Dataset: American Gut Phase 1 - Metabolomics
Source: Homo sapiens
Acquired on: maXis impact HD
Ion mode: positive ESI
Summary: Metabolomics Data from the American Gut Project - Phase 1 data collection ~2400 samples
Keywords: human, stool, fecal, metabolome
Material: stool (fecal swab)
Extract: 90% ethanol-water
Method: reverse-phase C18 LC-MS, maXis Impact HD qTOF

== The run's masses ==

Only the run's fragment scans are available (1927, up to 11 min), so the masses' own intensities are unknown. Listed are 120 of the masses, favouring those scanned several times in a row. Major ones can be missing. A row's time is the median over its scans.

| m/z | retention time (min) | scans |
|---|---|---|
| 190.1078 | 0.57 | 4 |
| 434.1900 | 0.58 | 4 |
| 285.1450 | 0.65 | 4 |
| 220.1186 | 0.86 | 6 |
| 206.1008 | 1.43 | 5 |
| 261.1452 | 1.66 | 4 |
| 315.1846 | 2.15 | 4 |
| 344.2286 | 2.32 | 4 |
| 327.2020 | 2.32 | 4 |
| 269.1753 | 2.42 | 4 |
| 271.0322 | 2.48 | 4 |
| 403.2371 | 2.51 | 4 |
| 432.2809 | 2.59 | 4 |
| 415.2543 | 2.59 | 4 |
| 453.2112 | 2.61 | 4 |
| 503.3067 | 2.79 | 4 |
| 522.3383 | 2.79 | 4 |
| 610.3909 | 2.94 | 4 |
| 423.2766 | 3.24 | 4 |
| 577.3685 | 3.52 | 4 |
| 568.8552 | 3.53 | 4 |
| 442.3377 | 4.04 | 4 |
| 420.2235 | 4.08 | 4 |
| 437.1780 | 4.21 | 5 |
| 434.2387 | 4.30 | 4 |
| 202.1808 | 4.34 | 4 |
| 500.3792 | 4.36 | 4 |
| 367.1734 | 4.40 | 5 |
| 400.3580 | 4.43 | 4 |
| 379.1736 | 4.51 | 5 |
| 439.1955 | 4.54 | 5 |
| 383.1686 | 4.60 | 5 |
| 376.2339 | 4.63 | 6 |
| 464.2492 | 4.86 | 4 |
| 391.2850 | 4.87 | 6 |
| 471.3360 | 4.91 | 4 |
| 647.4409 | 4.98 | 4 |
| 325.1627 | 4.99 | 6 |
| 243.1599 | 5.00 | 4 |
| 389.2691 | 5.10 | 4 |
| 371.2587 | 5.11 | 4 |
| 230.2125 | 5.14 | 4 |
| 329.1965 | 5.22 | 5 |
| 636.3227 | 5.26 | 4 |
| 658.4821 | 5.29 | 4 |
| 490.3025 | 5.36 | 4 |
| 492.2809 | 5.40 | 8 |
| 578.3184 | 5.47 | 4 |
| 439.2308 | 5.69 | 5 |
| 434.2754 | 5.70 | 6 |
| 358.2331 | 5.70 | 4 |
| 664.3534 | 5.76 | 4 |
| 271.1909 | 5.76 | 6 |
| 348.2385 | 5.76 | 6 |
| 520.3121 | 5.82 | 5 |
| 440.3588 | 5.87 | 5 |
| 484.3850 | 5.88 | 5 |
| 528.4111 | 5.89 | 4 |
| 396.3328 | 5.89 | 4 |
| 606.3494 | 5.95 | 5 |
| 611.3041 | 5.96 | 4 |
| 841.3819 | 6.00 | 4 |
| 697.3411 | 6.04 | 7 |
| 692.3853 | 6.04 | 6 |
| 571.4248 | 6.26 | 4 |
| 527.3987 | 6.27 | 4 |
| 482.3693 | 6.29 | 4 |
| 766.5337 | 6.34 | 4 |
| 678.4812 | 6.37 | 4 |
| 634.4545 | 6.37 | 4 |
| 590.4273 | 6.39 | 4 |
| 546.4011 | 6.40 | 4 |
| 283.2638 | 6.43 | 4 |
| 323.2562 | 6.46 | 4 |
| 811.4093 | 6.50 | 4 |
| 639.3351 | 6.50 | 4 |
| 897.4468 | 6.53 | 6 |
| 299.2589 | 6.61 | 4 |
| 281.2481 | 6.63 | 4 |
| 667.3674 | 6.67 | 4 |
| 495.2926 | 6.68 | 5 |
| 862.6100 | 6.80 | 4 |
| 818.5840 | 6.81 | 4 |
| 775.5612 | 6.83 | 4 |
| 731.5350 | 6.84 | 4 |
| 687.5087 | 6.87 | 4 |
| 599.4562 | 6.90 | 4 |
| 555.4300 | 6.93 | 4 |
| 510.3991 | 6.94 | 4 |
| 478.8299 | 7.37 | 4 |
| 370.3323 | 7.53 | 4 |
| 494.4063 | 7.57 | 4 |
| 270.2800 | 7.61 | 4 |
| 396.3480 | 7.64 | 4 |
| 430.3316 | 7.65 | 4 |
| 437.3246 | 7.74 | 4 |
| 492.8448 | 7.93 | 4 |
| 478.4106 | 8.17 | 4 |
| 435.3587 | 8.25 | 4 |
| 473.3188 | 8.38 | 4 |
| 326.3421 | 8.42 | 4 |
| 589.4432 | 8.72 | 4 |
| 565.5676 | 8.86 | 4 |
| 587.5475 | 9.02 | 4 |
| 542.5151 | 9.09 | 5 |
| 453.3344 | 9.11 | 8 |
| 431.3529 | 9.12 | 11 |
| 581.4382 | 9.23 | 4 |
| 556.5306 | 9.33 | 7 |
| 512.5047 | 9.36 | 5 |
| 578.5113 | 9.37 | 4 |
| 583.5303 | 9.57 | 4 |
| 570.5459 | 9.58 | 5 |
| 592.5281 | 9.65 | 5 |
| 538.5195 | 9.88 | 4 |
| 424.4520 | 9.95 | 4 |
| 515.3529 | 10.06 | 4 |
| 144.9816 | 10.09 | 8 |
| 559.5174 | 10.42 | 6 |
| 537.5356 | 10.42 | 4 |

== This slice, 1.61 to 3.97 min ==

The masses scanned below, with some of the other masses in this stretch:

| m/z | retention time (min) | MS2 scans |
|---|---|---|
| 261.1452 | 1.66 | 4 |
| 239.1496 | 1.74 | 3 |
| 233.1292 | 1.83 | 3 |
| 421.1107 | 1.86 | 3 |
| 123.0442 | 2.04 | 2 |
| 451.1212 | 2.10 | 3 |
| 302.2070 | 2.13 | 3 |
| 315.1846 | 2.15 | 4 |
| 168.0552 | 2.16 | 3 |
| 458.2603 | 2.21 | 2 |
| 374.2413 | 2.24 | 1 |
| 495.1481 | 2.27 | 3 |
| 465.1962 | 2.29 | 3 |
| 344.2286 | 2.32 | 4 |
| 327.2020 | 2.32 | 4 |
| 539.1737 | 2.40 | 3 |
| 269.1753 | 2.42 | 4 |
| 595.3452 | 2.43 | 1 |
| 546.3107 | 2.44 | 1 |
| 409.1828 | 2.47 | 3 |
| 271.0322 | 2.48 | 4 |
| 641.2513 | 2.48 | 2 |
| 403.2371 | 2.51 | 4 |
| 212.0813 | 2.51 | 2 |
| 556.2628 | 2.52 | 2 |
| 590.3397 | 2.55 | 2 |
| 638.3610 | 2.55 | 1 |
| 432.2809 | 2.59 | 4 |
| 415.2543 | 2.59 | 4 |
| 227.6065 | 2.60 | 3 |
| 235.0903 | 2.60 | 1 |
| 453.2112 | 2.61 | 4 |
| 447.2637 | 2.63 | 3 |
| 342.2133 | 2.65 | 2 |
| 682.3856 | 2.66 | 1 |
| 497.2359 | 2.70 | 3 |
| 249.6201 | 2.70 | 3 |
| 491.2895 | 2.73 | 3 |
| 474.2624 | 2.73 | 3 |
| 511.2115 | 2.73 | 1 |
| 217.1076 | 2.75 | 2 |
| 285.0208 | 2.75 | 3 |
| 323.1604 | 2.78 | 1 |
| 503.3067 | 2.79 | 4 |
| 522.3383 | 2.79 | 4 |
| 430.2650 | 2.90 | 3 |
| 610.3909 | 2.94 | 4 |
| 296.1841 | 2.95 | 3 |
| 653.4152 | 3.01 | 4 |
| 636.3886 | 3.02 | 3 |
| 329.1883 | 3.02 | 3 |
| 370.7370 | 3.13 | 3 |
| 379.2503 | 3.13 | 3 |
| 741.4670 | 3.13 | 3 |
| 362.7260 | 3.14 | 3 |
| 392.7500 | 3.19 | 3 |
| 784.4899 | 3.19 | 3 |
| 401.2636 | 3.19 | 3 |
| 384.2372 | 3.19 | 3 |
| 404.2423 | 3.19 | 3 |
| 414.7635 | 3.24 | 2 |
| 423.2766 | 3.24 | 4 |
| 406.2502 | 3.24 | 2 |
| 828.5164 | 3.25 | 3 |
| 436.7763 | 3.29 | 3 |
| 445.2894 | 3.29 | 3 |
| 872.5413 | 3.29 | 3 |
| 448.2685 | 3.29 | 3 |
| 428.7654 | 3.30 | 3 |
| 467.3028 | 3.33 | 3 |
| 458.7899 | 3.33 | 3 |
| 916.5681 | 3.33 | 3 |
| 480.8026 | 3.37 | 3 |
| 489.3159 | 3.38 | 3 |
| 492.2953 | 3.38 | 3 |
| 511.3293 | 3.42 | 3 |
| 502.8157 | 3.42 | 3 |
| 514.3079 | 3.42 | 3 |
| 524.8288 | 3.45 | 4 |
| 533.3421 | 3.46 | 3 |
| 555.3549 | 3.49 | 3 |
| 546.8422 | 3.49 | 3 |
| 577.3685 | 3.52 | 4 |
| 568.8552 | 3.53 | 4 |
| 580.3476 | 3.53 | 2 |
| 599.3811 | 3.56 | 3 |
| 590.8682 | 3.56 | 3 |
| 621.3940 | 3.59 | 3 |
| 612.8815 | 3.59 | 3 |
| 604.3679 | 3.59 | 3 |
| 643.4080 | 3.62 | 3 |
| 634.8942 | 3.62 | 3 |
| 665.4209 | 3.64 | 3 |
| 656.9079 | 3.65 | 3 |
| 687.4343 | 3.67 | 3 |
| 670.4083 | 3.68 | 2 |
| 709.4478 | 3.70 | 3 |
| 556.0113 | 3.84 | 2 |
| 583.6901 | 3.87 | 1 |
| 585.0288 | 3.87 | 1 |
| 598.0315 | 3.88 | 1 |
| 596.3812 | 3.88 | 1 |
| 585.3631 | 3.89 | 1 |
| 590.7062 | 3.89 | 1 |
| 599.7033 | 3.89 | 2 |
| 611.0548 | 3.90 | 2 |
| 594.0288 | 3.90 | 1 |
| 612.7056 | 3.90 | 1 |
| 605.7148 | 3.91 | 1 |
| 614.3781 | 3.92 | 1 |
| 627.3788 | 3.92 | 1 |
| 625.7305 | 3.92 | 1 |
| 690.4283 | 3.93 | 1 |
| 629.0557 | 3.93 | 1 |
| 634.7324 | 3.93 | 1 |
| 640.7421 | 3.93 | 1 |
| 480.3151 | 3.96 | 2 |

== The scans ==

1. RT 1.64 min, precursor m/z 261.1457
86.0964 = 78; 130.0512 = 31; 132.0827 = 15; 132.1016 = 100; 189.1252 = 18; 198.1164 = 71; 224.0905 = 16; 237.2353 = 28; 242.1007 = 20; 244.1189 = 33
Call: Neutral losses: NH3 to 244.1189. Small ions: 86.0964 C5H12N+. Commonly read as 86.0964 (leucine or isoleucine immonium), though other structures fit.

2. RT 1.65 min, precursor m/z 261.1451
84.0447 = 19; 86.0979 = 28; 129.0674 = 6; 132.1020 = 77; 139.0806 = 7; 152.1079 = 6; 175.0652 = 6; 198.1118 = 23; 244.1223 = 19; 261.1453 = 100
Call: Tentatively gamma-Glutamylleucine, CC(C)CC(NC(=O)CCC(N)C(=O)O)C(=O)O or a related isomer (C11H20N2O5, [M+H]+). Class: Carboxylic acids and derivatives. This scan alone may not settle the call.
Ranked candidates for C11H20N2O5 [M+H]+:
  37% gamma-Glutamylleucine, CC(C)CC(NC(=O)CCC(N)C(=O)O)C(=O)O
  21% gamma-Glu-Ile, CCC(C)C(NC(=O)CCC(N)C(=O)O)C(=O)O
  5% 2-[[(4S)-4-amino-4-carboxybutanoyl]amino]hexanoic acid, CCCCC(NC(=O)CCC(N)C(=O)O)C(=O)O
  37% none of these
Fragment ions:
  84.0447 C4H6NO+
  132.1020 C6H14NO2+
  198.1118 C10H16NO3+
  261.1453 precursor

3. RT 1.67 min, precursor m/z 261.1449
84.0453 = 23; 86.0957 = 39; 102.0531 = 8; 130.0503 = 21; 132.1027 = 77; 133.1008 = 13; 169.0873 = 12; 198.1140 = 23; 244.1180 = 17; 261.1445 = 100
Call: Composition C11H21N2O5+; not identified further.

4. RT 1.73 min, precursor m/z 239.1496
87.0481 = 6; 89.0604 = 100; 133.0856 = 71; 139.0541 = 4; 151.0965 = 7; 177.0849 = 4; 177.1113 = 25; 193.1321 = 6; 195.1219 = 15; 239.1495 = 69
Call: [M+H]+ of C10H22O6, probably pentaethylene glycol, OCCOCCOCCOCCOCCO. Class: Organooxygen compounds.
Ranked candidates for C10H22O6 [M+H]+:
  74% pentaethylene glycol, OCCOCCOCCOCCOCCO
  26% none of these
Fragment ions:
  89.0604 C4H9O2+ (piece *CCOCCO)
  151.0965 C6H15O4+ (piece *OCCOCCOCCO)
  195.1219 C8H19O5+
  239.1495 precursor

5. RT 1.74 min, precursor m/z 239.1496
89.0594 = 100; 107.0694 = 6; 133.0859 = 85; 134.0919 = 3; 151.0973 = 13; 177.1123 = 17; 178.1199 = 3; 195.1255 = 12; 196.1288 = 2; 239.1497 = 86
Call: [M+H]+ of C10H22O6, probably pentaethylene glycol, OCCOCCOCCOCCOCCO.
Ranked candidates for C10H22O6 [M+H]+:
  75% pentaethylene glycol, OCCOCCOCCOCCOCCO
  25% none of these
Fragment ions:
  89.0594 C4H9O2+ (piece *CCOCCO)
  107.0694 C4H11O3+ (piece *OCCOCCO)
  239.1497 precursor

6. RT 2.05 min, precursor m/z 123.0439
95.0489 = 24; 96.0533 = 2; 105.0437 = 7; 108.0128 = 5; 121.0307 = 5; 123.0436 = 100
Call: Likely formula C7H6O2 ([M+H]+, ion C7H7O2+).
Ranked candidates for C7H6O2 [M+H]+:
  14% 4-hydroxybenzaldehyde, O=Cc1ccc(O)cc1
  86% none of these
Fragment ions:
  95.0489 C6H7O+
  123.0436 precursor

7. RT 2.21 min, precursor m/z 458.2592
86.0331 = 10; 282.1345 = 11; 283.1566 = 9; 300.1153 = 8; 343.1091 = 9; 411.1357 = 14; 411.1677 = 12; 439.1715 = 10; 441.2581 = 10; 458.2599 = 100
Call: Ion formula probably C19H40NO11+. This spectrum alone may not be enough to confirm it.

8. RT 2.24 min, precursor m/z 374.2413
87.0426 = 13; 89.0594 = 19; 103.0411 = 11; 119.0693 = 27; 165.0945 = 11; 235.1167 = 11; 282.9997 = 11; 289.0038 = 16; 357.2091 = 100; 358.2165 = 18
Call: Small ions: 119.0693 C5H11O3+, 89.0594 C4H9O2+. Commonly read as 89.0594 (polyethylene glycol unit), though other structures fit.

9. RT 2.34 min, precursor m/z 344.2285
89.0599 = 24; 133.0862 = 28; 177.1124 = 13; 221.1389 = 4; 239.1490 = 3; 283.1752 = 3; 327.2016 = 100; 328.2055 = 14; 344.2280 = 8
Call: C14H30O8, seen as [M+NH4]+; assigned to heptaethylene glycol, OCCOCCOCCOCCOCCOCCOCCO. Class: Organooxygen compounds.
Ranked candidates for C14H30O8 [M+NH4]+:
  97% heptaethylene glycol, OCCOCCOCCOCCOCCOCCOCCO
  3% none of these
Fragment ions:
  89.0599 C4H9O2+ (piece *CCOCCO)
  327.2016 C14H31O8+
  344.2280 precursor

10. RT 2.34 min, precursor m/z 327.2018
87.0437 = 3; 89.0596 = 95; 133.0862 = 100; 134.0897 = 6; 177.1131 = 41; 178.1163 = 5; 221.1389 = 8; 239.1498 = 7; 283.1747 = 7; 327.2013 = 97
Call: Comes out with scan 9, and together they fit one molecule, C14H30O8, as [M+NH4]+ there and [M+H]+ here. C14H30O8, seen as [M+H]+; assigned to heptaethylene glycol, OCCOCCOCCOCCOCCOCCOCCO.
Ranked candidates for C14H30O8 [M+H]+:
  96% heptaethylene glycol, OCCOCCOCCOCCOCCOCCOCCO
  4% none of these
Fragment ions:
  89.0596 C4H9O2+ (piece *CCOCCO)
  221.1389 C10H21O5+ (piece *CCOCCOCCOCCOCCO)
  239.1498 C10H23O6+ (piece *OCCOCCOCCOCCOCCO)
  283.1747 C12H27O7+
  327.2013 precursor

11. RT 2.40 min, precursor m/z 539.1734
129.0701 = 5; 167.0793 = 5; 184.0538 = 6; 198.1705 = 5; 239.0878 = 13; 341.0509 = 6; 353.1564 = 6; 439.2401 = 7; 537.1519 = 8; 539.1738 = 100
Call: Small ions: 129.0701 C10H9+.

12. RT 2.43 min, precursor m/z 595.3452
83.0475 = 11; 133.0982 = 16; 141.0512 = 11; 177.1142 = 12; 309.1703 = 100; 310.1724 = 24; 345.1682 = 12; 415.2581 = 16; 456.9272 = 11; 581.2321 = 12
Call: Ion formula probably C30H52NaO10+. This scan alone may not settle the call.
Fragment ions:
  83.0475 C3H8NaO+
  141.0512 C5H10NaO3+
  309.1703 C17H25O5+
  345.1682 C18H26NaO5+

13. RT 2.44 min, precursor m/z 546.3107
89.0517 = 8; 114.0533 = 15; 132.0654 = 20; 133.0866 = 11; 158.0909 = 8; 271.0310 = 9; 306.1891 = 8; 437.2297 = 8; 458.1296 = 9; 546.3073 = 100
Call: Small ions: 132.0654 C5H10NO3+.

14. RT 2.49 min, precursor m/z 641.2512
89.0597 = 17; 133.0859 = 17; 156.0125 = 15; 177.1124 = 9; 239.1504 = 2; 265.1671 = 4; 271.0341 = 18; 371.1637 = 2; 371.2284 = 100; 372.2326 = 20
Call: Small ions: 89.0597 C4H9O2+. Commonly read as 89.0597 (polyethylene glycol unit), though other structures fit.

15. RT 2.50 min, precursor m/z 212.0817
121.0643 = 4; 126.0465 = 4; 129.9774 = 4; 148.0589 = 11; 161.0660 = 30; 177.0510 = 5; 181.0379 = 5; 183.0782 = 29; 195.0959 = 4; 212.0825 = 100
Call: Ion formula probably C12H10N3O+. This scan alone may not settle the call.

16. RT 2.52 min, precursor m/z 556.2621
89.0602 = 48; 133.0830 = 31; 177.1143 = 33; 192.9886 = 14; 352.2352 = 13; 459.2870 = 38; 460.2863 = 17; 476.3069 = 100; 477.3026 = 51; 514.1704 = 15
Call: Neutral losses: SO3 to 476.3069. Small ions: 89.0602 C4H9O2+. Commonly read as 89.0602 (polyethylene glycol unit), though other structures fit.

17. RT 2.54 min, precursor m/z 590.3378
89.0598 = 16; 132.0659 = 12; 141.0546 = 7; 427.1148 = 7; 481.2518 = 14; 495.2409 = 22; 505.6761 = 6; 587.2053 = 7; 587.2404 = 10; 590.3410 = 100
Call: Small ions: 141.0546 C7H9O3+, 132.0659 C5H10NO3+, 89.0598 C4H9O2+. Commonly read as 89.0598 (polyethylene glycol unit), though other structures fit.

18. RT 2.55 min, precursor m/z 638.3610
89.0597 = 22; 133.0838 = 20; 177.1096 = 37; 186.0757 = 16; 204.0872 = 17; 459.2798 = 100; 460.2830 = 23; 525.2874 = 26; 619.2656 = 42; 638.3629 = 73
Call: Small ions: 89.0597 C4H9O2+. Commonly read as 89.0597 (polyethylene glycol unit), though other structures fit.

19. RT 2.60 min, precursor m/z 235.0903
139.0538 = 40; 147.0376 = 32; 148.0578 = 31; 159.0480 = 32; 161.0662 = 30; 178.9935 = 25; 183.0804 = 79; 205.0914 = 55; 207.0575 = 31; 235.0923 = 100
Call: Neutral losses: C2H4 to 207.0575.

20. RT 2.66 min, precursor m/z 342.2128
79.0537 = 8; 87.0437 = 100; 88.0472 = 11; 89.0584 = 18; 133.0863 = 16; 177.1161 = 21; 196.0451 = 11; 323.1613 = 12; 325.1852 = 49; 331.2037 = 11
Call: Ion formula probably C14H32NO8+.
Ranked candidates for C14H28O8 [M+NH4]+:
  38% formylmethyl hexaethylene glycol, O=CCOCCOCCOCCOCCOCCOCCO
  62% none of these
Fragment ions:
  79.0537 C6H7+
  87.0437 C4H7O2+
  325.1852 C14H29O8+

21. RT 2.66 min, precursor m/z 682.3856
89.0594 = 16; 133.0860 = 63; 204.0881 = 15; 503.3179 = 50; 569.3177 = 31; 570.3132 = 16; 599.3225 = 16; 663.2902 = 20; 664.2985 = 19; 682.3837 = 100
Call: Composition C28H60NO17+; not identified further. Class: Organooxygen compounds. This scan alone may not settle the call.
Fragment ions:
  89.0594 C4H9O2+
  503.3179 C26H47O9+
  569.3177 C26H49O13+
  570.3132 C25H48NO13+
  599.3225 C27H51O14+
  682.3837 precursor

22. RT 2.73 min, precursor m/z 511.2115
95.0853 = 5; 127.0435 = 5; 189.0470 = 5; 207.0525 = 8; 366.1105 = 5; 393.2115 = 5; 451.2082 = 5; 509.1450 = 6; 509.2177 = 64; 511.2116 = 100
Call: Small ions: 95.0853 C7H11+.

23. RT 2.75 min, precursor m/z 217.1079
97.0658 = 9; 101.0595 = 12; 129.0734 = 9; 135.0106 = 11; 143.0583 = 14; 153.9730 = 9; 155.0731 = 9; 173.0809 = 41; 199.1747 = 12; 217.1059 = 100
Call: Composition C10H17O5+; not identified further. This scan alone may not settle the call.

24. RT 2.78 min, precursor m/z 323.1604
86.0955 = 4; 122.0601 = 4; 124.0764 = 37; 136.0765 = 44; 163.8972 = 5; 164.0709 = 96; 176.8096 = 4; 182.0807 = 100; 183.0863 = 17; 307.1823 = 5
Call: Ion formula probably C16H23N2O5+.
Fragment ions:
  86.0955 C5H12N+
  122.0601 C7H8NO+
  124.0764 C7H10NO+
  164.0709 C9H10NO2+
  182.0807 C9H12NO3+

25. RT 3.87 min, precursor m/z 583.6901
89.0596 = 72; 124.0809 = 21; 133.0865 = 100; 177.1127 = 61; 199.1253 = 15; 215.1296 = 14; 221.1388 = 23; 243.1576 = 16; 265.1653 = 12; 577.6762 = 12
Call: Small ions: 89.0596 C4H9O2+. Commonly read as 89.0596 (polyethylene glycol unit), though other structures fit.

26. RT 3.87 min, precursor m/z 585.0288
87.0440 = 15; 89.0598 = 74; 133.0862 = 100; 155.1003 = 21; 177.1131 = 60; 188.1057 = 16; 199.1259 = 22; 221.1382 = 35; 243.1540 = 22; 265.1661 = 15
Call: Small ions: 89.0598 C4H9O2+, 87.0440 C4H7O2+. Commonly read as 89.0598 (polyethylene glycol unit), though other structures fit.

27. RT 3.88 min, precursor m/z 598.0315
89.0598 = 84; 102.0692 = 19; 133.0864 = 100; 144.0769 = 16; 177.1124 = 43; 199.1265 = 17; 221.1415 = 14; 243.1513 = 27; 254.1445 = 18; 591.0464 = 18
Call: Small ions: 89.0598 C4H9O2+. Commonly read as 89.0598 (polyethylene glycol unit), though other structures fit.

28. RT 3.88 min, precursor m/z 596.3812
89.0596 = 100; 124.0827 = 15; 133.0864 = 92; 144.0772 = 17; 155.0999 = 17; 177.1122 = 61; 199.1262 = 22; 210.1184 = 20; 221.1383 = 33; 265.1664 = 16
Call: Ion formula probably C32H54NO9+. This ion alone may not settle the call.
Fragment ions:
  265.1664 C15H23NO3+•

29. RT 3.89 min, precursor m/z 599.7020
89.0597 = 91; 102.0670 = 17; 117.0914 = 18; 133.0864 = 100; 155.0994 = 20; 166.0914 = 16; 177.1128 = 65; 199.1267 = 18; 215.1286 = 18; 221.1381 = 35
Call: Small ions: 117.0914 C6H13O2+, 89.0597 C4H9O2+. Commonly read as 89.0597 (polyethylene glycol unit), though other structures fit.

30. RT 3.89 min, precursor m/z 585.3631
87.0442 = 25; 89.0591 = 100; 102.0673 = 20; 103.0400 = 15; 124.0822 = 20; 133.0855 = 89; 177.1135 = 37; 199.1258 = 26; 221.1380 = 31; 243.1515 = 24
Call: Small ions: 89.0591 C4H9O2+, 87.0442 C4H7O2+. Commonly read as 89.0591 (polyethylene glycol unit), though other structures fit.

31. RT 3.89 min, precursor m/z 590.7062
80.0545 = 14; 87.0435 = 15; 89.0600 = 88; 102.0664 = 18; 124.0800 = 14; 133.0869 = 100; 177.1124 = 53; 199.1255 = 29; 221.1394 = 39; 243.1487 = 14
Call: Small ions: 89.0600 C4H9O2+, 87.0435 C4H7O2+. Commonly read as 89.0600 (polyethylene glycol unit), though other structures fit.

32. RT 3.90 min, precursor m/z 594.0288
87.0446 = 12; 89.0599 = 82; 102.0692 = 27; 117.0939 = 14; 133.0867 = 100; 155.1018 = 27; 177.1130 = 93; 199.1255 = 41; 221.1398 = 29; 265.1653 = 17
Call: Ion formula probably C25H20BrF3N3O4S+. This ion alone may not settle the call.

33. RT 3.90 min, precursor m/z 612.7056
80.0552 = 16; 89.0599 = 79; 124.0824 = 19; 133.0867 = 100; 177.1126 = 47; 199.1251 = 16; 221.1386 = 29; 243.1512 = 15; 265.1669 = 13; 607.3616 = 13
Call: Small ions: 89.0599 C4H9O2+. Commonly read as 89.0599 (polyethylene glycol unit), though other structures fit.

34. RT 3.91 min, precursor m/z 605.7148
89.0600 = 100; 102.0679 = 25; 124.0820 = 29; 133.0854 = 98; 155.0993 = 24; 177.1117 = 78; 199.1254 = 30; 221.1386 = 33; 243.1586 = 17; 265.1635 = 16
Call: Small ions: 89.0600 C4H9O2+. Commonly read as 89.0600 (polyethylene glycol unit), though other structures fit.

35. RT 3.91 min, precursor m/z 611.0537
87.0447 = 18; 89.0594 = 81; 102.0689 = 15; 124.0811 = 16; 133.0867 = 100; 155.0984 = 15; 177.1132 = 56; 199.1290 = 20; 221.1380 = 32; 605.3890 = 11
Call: Ion formula probably C25H23BrF3N4O4S+. This scan alone may not settle the call.
Ranked candidates for C25H22BrF3N4O4S [M+H]+:
  17% Saprisartan, CCc1nc(C2CC2)c(C(N)=O)n1Cc1ccc2oc(-c3ccccc3NS(=O)(=O)C(F)(F)F)c(Br)c2c1
  83% none of these
Fragment ions:
  87.0447 C4H7O2+

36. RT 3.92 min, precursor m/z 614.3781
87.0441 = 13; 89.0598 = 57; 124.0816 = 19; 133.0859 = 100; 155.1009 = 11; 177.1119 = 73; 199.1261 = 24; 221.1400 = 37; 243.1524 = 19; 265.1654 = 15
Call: Small ions: 89.0598 C4H9O2+, 87.0441 C4H7O2+. Commonly read as 89.0598 (polyethylene glycol unit), though other structures fit.

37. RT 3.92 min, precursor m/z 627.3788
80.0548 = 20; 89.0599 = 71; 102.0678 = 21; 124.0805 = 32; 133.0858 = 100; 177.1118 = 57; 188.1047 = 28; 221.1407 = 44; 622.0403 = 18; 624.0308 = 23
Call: Small ions: 89.0599 C4H9O2+. Commonly read as 89.0599 (polyethylene glycol unit), though other structures fit.

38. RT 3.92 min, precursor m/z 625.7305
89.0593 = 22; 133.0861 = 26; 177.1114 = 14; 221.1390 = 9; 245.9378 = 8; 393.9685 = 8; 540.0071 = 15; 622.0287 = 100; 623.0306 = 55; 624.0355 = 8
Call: Small ions: 89.0593 C4H9O2+. Commonly read as 89.0593 (polyethylene glycol unit), though other structures fit.

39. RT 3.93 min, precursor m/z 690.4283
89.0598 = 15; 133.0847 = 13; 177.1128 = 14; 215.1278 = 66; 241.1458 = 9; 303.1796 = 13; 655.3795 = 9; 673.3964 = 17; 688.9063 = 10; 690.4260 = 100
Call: Likely formula C31H60O15 ([M+NH4]+, ion C31H64NO15+). This scan alone may not settle the call.
Ranked candidates for C31H60O15 [M+NH4]+:
  14% O=C(O)CCCCCCCC(=O)OCCOCCOCCOCCOCCOCCOCCOCCOCCOCCOCCO (in silico)
  86% none of these
Fragment ions:
  89.0598 C4H9O2+
  215.1278 C11H19O4+
  241.1458 C16H19NO+•
  303.1796 C15H27O6+
  673.3964 C31H61O15+
  690.4260 precursor

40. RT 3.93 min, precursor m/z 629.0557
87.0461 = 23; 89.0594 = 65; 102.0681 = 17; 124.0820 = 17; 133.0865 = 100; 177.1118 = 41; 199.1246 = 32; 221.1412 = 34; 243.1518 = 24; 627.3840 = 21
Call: Small ions: 89.0594 C4H9O2+. Commonly read as 89.0594 (polyethylene glycol unit), though other structures fit.

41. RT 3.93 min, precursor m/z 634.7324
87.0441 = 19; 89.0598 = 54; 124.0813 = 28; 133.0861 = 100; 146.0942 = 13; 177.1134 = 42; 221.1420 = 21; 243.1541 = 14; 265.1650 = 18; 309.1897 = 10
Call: Small ions: 89.0598 C4H9O2+, 87.0441 C4H7O2+. Commonly read as 89.0598 (polyethylene glycol unit), though other structures fit.

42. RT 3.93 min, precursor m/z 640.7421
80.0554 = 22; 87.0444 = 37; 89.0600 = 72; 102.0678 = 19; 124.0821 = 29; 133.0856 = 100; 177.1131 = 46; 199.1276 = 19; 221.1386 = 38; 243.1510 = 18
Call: Small ions: 89.0600 C4H9O2+, 87.0444 C4H7O2+. Commonly read as 89.0600 (polyethylene glycol unit), though other structures fit.

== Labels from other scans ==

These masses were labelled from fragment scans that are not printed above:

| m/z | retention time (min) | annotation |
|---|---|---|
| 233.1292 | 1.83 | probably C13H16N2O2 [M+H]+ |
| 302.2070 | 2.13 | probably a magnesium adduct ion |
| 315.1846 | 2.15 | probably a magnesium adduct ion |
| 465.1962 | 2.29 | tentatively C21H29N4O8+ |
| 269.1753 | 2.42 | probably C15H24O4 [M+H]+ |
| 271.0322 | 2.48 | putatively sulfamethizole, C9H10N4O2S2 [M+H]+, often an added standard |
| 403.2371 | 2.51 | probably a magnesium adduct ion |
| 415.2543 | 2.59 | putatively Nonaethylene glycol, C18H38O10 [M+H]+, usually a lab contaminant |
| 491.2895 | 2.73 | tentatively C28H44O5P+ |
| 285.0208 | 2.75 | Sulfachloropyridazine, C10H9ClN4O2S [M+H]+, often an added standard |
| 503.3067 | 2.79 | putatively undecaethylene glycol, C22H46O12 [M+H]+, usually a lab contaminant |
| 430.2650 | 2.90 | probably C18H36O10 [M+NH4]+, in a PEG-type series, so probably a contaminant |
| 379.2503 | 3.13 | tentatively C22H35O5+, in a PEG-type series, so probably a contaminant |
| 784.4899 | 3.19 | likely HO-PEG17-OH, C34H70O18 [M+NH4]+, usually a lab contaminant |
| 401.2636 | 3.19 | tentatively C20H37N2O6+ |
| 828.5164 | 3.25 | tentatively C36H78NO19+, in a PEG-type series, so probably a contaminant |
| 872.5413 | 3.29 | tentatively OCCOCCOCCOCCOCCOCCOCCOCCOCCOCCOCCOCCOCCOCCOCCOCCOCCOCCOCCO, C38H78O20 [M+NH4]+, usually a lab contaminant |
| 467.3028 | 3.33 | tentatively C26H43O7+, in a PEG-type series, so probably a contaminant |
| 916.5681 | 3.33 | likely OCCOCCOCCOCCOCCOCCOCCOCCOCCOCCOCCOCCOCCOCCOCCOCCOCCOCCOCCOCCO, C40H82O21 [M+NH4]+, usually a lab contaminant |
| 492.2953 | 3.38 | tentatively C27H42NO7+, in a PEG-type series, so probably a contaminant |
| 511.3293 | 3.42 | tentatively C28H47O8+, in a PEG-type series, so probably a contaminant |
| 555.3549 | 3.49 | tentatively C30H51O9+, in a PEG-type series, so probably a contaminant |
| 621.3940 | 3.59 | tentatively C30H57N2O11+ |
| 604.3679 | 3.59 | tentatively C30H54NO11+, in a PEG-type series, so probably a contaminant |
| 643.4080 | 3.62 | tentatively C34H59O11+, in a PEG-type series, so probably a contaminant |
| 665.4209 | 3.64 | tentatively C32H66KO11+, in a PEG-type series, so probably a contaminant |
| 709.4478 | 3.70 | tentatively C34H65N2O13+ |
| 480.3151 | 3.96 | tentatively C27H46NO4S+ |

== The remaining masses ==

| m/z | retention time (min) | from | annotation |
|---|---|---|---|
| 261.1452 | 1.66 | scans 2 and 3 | tentatively gamma-Glutamylleucine or an isomer, C11H20N2O5 [M+H]+ |
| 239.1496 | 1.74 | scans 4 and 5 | likely pentaethylene glycol, C10H22O6 [M+H]+, usually a lab contaminant |
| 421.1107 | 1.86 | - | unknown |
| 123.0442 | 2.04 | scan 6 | probably C7H6O2 [M+H]+ |
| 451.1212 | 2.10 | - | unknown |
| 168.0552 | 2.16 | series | likely an ethoxylated polymer, in a series 44.026 Da apart in neutral mass |
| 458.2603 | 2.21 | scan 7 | tentatively C19H40NO11+ |
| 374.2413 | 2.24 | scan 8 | unknown |
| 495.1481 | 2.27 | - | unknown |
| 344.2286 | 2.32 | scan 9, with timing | probably [M+NH4]+ of the molecule that gives 327.2020 (heptaethylene glycol), usually a lab contaminant |
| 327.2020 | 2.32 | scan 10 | heptaethylene glycol, C14H30O8 [M+H]+, usually a lab contaminant |
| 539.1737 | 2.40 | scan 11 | unknown |
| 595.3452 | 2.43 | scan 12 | tentatively C30H52NaO10+ |
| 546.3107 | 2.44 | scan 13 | unknown |
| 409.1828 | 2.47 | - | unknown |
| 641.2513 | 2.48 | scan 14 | unknown |
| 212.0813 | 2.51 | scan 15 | tentatively C12H10N3O+ |
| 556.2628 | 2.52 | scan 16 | unknown |
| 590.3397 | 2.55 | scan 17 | unknown |
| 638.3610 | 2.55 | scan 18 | unknown |
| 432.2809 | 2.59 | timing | probably [M+NH4]+ of the molecule that gives 415.2543 (putatively Nonaethylene glycol), usually a lab contaminant |
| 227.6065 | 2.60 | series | likely an ethoxylated polymer, in a series 44.026 Da apart in neutral mass |
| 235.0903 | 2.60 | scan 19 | unknown |
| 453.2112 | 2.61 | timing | probably [M+K]+ of the molecule that gives 415.2543 (putatively Nonaethylene glycol), usually a lab contaminant |
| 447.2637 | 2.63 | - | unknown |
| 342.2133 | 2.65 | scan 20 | tentatively C14H32NO8+, in a PEG-type series, so probably a contaminant |
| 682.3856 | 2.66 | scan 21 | probably C28H60NO17+ |
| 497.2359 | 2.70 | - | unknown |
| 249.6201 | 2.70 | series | likely an ethoxylated polymer, in a series 44.026 Da apart in neutral mass |
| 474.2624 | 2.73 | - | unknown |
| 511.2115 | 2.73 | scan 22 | unknown |
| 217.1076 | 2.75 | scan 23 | probably C10H17O5+ |
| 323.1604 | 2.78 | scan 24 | tentatively C16H23N2O5+ |
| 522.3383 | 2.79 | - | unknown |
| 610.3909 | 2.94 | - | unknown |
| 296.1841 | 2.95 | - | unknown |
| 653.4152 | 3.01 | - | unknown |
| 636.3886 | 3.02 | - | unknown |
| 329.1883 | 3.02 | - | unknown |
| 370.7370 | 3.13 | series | likely an ethoxylated polymer, in a series 44.026 Da apart in neutral mass |
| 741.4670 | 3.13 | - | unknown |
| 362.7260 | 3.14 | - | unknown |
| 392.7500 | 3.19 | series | likely an ethoxylated polymer, in a series 44.026 Da apart in neutral mass |
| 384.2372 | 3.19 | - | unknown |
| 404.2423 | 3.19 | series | likely an ethoxylated polymer, in a series 44.026 Da apart in neutral mass |
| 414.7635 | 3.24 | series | likely an ethoxylated polymer, in a series 44.026 Da apart in neutral mass |
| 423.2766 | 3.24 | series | likely an ethoxylated polymer, in a series 44.026 Da apart in neutral mass |
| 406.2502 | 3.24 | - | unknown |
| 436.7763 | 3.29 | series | likely an ethoxylated polymer, in a series 44.026 Da apart in neutral mass |
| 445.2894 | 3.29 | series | likely an ethoxylated polymer, in a series 44.026 Da apart in neutral mass |
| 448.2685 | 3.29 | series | likely an ethoxylated polymer, in a series 44.026 Da apart in neutral mass |
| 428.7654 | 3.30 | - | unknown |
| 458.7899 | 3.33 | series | likely an ethoxylated polymer, in a series 44.026 Da apart in neutral mass |
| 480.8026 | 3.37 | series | likely an ethoxylated polymer, in a series 44.026 Da apart in neutral mass |
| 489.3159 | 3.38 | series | likely an ethoxylated polymer, in a series 44.026 Da apart in neutral mass |
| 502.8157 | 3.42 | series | likely an ethoxylated polymer, in a series 44.026 Da apart in neutral mass |
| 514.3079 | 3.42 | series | likely an ethoxylated polymer, in a series 44.026 Da apart in neutral mass |
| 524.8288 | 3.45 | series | likely an ethoxylated polymer, in a series 44.026 Da apart in neutral mass |
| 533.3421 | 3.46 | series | likely an ethoxylated polymer, in a series 44.026 Da apart in neutral mass |
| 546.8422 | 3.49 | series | likely an ethoxylated polymer, in a series 44.026 Da apart in neutral mass |
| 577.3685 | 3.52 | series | likely an ethoxylated polymer, in a series 44.026 Da apart in neutral mass |
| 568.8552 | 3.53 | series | likely an ethoxylated polymer, in a series 44.026 Da apart in neutral mass |
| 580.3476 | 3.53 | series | likely an ethoxylated polymer, in a series 44.026 Da apart in neutral mass |
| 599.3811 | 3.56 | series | likely an ethoxylated polymer, in a series 44.026 Da apart in neutral mass |
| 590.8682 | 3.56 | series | likely an ethoxylated polymer, in a series 44.026 Da apart in neutral mass |
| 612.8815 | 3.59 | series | likely an ethoxylated polymer, in a series 44.026 Da apart in neutral mass |
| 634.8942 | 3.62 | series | likely an ethoxylated polymer, in a series 44.026 Da apart in neutral mass |
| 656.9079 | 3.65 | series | likely an ethoxylated polymer, in a series 44.026 Da apart in neutral mass |
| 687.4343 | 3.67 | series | likely an ethoxylated polymer, in a series 44.026 Da apart in neutral mass |
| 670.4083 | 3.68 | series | likely an ethoxylated polymer, in a series 44.026 Da apart in neutral mass |
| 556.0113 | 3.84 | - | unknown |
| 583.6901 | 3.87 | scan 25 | unknown |
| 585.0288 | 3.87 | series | likely an ethoxylated polymer, in a series 44.026 Da apart in neutral mass |
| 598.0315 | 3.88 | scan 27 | unknown |
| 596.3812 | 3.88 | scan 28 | tentatively C32H54NO9+, in a PEG-type series, so probably a contaminant |
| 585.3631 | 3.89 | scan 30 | unknown |
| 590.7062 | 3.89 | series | likely an ethoxylated polymer, in a series 44.026 Da apart in neutral mass |
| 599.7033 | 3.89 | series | likely an ethoxylated polymer, in a series 44.026 Da apart in neutral mass |
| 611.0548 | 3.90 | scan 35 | tentatively C25H23BrF3N4O4S+ |
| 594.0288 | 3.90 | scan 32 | tentatively C25H20BrF3N3O4S+ |
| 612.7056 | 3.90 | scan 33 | unknown |
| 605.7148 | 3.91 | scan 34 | unknown |
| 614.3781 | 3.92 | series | likely an ethoxylated polymer, in a series 44.026 Da apart in neutral mass |
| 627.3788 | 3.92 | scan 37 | unknown |
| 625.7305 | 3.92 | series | likely an ethoxylated polymer, in a series 44.026 Da apart in neutral mass |
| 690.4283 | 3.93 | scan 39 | probably C31H60O15 [M+NH4]+ |
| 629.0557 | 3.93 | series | likely an ethoxylated polymer, in a series 44.026 Da apart in neutral mass |
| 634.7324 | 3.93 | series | likely an ethoxylated polymer, in a series 44.026 Da apart in neutral mass |
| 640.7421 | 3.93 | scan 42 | unknown |

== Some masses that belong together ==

- At 2.32 min, 2 masses probably come from one molecule, heptaethylene glycol (C14H30O8), usually a lab contaminant: 327.2020 [M+H]+ and 344.2286 [M+NH4]+.
- At 2.59 min, 3 masses probably come from one molecule, putatively Nonaethylene glycol (C18H38O10), usually a lab contaminant: 415.2543 [M+H]+, 432.2809 [M+NH4]+ and 453.2112 [M+K]+.